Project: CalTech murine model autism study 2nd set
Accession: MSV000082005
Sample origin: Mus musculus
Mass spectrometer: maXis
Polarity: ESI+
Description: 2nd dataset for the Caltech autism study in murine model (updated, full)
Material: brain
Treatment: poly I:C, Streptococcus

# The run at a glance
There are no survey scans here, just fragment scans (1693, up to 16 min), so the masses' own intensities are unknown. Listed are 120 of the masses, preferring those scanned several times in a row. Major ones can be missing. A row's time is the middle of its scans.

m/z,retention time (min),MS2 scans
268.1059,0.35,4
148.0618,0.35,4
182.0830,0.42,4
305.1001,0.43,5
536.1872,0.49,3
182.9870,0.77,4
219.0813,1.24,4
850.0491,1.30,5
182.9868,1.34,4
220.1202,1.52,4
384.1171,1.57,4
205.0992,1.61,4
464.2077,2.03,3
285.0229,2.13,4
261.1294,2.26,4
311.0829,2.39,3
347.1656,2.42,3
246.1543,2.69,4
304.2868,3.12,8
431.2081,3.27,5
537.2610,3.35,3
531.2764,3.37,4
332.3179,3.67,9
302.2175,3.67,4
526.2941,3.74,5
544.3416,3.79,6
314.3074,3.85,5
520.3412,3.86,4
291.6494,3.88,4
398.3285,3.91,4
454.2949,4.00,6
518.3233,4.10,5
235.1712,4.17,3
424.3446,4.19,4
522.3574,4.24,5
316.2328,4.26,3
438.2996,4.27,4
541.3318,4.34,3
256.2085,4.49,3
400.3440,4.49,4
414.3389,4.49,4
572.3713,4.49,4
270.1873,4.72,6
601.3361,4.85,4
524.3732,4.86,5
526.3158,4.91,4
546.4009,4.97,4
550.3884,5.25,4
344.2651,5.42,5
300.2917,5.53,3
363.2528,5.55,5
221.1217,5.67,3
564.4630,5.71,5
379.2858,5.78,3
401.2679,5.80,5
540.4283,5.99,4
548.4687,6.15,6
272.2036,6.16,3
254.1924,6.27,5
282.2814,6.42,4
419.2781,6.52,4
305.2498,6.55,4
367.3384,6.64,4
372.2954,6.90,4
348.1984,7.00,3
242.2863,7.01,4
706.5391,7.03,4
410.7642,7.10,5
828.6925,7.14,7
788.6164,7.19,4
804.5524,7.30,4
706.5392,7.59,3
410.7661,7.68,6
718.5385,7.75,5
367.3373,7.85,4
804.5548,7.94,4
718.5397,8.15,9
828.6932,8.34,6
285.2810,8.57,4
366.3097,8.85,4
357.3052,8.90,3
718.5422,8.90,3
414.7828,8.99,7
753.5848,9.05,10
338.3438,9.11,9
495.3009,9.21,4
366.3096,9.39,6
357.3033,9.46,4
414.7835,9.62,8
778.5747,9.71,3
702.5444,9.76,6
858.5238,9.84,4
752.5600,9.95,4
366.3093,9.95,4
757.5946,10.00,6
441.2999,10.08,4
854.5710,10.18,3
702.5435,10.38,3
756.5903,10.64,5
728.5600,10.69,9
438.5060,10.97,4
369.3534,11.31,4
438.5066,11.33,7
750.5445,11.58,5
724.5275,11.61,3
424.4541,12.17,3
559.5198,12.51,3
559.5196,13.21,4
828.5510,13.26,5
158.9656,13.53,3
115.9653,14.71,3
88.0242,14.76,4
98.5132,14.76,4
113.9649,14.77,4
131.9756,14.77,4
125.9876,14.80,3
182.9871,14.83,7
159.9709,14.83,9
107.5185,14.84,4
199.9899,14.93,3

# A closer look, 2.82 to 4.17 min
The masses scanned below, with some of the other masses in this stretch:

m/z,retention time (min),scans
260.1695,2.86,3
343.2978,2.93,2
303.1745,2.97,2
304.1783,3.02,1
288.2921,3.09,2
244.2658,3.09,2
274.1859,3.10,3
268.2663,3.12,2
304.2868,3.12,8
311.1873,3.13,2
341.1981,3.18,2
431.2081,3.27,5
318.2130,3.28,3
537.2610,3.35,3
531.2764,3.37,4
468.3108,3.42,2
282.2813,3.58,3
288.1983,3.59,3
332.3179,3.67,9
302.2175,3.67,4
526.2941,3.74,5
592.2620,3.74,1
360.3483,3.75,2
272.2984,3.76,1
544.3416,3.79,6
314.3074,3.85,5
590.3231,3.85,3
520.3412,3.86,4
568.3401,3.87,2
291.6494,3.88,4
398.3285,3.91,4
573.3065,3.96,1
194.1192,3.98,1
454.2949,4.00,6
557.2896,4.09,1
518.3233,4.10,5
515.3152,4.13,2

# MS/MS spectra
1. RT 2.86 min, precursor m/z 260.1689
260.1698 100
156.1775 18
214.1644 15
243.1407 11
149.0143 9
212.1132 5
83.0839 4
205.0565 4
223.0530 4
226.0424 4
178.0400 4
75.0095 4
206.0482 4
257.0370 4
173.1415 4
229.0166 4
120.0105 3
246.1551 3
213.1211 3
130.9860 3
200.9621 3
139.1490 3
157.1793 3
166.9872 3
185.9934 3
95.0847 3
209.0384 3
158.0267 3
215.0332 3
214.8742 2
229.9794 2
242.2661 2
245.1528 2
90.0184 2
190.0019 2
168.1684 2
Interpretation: Ion formula probably C13H26NO2S+. This scan alone may not settle the call.

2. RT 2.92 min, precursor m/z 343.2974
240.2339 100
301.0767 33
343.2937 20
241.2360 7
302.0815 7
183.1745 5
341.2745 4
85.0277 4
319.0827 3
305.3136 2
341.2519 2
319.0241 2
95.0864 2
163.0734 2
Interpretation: Composition C19H39N2O3+; not identified further. Estimated probability 0.90.
Fragment ions: m/z 240.2339 C15H30NO+ | m/z 183.1745 C12H23O+

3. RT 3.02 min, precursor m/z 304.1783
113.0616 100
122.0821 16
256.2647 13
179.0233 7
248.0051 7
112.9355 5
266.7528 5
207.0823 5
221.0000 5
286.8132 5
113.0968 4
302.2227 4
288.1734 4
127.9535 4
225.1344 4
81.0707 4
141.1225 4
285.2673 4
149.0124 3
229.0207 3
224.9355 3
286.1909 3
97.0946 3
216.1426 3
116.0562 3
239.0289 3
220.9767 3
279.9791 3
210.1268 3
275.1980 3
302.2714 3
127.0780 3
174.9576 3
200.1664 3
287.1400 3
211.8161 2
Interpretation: [M+NH4]+ of C14H22O6; best candidate, uncertain: C=C(C)C(=O)OCCOCCOCCOC(=O)C(=C)C. This scan alone may not settle the call. Estimated probability 0.67.
Fragment ions: m/z 113.0968 C7H13O+ | m/z 113.0616 C6H9O2+
Possible structures for C14H22O6 [M+NH4]+ (probability): 67% C=C(C)C(=O)OCCOCCOCCOC(=O)C(=C)C | 33% other

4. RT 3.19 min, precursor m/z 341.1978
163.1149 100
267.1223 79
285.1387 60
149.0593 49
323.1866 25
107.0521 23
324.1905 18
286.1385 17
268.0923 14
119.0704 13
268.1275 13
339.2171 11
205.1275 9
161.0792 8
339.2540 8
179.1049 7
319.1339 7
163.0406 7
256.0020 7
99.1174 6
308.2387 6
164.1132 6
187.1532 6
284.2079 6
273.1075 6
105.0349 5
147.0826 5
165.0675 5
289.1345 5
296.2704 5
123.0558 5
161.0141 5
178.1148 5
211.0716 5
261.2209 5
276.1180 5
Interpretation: Likely formula C18H28O6 ([M+H]+, ion C18H29O6+). Estimated probability 0.95.
Fragment ions: m/z 323.1866 C18H27O5+ | m/z 285.1387 C14H21O6+ | m/z 267.1223 C14H19O5+ | m/z 163.1149 C11H15O+ | m/z 163.0406 C9H7O3+ | m/z 149.0593 C9H9O2+ | m/z 147.0826 C10H11O+ | m/z 119.0704 C5H11O3+ | m/z 105.0349 C7H5O+ | m/z 99.1174 C7H15+
Possible structures for C18H28O6 [M+H]+ (probability): 21% CC(C)(C)c1cc(CCC(=O)OCC(CO)(CO)CO)ccc1O (in silico) | 79% other

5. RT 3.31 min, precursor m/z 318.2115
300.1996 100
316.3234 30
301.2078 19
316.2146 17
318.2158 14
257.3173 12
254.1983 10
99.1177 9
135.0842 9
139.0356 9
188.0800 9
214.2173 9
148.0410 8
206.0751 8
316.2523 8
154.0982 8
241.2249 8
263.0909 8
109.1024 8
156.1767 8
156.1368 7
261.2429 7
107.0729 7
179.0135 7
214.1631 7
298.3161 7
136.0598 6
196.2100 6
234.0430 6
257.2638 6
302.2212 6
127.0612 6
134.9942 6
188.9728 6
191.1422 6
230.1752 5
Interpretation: Precursor loses CH2O2 + H2O to 254.1983. By mass alone: 156.1767 C10H22N+, 109.1024 C8H13+, 99.1177 C7H15+. Formula candidates: C16H32NO3S+ 0.42.

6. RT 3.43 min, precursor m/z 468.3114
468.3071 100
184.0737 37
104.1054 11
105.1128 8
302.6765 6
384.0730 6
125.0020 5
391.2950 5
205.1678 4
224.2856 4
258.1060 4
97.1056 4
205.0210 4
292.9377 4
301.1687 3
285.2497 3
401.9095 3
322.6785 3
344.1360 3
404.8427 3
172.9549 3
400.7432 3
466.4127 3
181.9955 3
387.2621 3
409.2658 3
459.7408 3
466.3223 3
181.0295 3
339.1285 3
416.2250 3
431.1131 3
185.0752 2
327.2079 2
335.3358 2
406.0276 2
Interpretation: Ion formula probably C22H47NO7P+.

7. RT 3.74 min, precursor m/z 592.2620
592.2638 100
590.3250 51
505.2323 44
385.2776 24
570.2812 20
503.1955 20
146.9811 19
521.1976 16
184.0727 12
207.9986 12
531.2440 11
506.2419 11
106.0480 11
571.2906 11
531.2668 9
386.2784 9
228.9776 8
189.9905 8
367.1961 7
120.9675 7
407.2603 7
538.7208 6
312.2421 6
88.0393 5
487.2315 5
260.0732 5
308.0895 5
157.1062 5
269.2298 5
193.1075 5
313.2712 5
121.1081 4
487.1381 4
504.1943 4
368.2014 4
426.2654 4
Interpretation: Composition C28H44NNaO9P+; not identified further. This ion alone may not settle the call.

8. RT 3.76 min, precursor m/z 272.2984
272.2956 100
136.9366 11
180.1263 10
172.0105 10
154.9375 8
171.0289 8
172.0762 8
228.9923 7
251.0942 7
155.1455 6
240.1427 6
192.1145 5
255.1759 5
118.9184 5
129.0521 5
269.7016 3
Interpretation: Ion formula probably C17H38NO+. This scan alone may not settle the call.

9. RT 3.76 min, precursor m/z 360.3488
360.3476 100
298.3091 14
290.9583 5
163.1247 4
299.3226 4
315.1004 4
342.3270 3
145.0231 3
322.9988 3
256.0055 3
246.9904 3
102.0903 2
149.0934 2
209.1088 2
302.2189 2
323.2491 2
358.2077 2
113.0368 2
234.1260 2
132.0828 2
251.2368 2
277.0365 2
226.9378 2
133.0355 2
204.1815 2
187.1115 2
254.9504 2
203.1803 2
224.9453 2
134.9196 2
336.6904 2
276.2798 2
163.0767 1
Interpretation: Ion formula probably C21H46NO3+. This scan alone may not settle the call.

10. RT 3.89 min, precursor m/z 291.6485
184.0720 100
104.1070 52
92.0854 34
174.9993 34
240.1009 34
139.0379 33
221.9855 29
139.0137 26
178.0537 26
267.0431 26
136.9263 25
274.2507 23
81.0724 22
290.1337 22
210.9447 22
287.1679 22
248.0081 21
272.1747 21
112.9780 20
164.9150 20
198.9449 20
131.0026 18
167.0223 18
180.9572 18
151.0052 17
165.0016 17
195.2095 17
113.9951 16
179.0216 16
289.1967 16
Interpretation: No annotation.

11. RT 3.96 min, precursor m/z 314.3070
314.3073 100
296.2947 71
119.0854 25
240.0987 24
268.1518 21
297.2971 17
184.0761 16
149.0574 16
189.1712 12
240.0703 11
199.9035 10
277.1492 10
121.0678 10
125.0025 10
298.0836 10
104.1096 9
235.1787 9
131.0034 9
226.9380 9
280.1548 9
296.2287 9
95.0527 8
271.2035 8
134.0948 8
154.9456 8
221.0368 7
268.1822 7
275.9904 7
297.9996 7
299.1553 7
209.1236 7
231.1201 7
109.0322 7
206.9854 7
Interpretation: Ion formula probably C19H40NO2+.

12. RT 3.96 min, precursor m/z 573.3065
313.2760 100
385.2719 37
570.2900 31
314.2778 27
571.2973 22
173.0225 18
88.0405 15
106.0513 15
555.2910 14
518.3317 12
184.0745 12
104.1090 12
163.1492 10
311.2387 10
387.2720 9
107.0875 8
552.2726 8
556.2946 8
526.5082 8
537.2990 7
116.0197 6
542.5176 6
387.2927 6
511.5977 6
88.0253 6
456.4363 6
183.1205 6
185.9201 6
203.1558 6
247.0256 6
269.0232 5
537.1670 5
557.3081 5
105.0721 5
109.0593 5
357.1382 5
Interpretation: Tentatively the lipid LPI 16:0 (C25H49O12P, [M+H]+). Estimated probability 0.58.
Fragment ions: m/z 387.2720 C21H40O4P+ | m/z 385.2719 C18H42O6P+ | m/z 313.2760 C19H37O3+ | m/z 173.0225 C3H10O6P+ | m/z 163.1492 C12H19+ | m/z 107.0875 C8H11+ | m/z 105.0721 C8H9+

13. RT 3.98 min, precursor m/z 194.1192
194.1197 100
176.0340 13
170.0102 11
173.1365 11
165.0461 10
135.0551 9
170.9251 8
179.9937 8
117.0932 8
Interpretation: Ion formula probably C11H16NO2+. This scan alone may not settle the call.

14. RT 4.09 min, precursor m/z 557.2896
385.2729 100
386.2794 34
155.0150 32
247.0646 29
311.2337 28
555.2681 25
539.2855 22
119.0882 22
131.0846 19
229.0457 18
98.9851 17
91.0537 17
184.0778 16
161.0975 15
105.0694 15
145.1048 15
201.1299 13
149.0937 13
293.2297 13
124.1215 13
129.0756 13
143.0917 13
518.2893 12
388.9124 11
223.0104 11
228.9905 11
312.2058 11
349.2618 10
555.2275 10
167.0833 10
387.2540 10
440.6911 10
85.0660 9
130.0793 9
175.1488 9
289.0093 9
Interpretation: Ion formula probably C28H46O9P+. This scan alone may not settle the call.

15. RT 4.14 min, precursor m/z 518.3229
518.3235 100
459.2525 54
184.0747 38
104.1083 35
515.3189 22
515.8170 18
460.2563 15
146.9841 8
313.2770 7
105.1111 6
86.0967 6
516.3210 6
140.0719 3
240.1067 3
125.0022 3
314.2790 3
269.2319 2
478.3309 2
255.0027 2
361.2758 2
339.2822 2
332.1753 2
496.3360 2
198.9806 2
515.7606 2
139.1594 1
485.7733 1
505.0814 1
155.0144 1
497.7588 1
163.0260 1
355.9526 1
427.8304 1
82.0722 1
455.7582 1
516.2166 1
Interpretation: Likely the lipid LPC 16:0 (C24H50NO7P, [M+Na]+). Estimated probability 0.87.
Fragment ions: m/z 459.2525 C21H41NaO7P+ | m/z 313.2770 C19H37O3+ | m/z 140.0719 C7H10NO2+ | m/z 104.1083 C5H14NO+ | m/z 86.0967 C5H12N+

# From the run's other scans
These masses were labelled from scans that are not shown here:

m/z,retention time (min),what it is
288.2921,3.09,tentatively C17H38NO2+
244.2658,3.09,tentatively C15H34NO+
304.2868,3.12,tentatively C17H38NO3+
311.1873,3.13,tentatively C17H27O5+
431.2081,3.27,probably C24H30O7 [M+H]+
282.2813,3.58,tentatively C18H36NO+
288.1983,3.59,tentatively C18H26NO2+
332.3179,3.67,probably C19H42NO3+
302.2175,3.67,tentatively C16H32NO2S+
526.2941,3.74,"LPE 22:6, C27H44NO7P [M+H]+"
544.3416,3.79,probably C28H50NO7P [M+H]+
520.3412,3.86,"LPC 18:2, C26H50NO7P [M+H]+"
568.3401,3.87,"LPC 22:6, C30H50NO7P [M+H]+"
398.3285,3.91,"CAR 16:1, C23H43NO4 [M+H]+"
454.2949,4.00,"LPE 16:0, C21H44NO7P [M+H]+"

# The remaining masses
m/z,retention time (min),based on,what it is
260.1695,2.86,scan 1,tentatively C13H26NO2S+
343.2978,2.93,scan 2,C19H39N2O3+
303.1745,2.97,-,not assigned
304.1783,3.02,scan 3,"tentatively C=C(C)C(=O)OCCOCCOCCOC(=O)C(=C)C, C14H22O6 [M+NH4]+, usually a lab contaminant"
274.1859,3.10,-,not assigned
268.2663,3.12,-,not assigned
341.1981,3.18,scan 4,probably C18H28O6 [M+H]+
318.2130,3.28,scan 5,not assigned
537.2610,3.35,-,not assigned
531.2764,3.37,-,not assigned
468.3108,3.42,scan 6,tentatively C22H47NO7P+
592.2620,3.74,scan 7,probably C28H44NNaO9P+
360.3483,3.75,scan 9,tentatively C21H46NO3+
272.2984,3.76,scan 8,tentatively C17H38NO+
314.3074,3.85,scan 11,tentatively C19H40NO2+
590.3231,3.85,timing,probably [M+Na]+ of the molecule that gives 568.3401 (LPC 22:6)
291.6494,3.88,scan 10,not assigned
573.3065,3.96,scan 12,"tentatively LPI 16:0, C25H49O12P [M+H]+"
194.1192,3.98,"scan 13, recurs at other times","tentatively C11H16NO2+ (perhaps background, or a peak's tail)"
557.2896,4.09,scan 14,tentatively C28H46O9P+
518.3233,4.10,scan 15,"likely LPC 16:0, C24H50NO7P [M+Na]+"
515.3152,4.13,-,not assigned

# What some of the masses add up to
- At 3.87 min, 2 masses probably come from one molecule, LPC 22:6 (C30H50NO7P): 568.3401 [M+H]+ and 590.3231 [M+Na]+.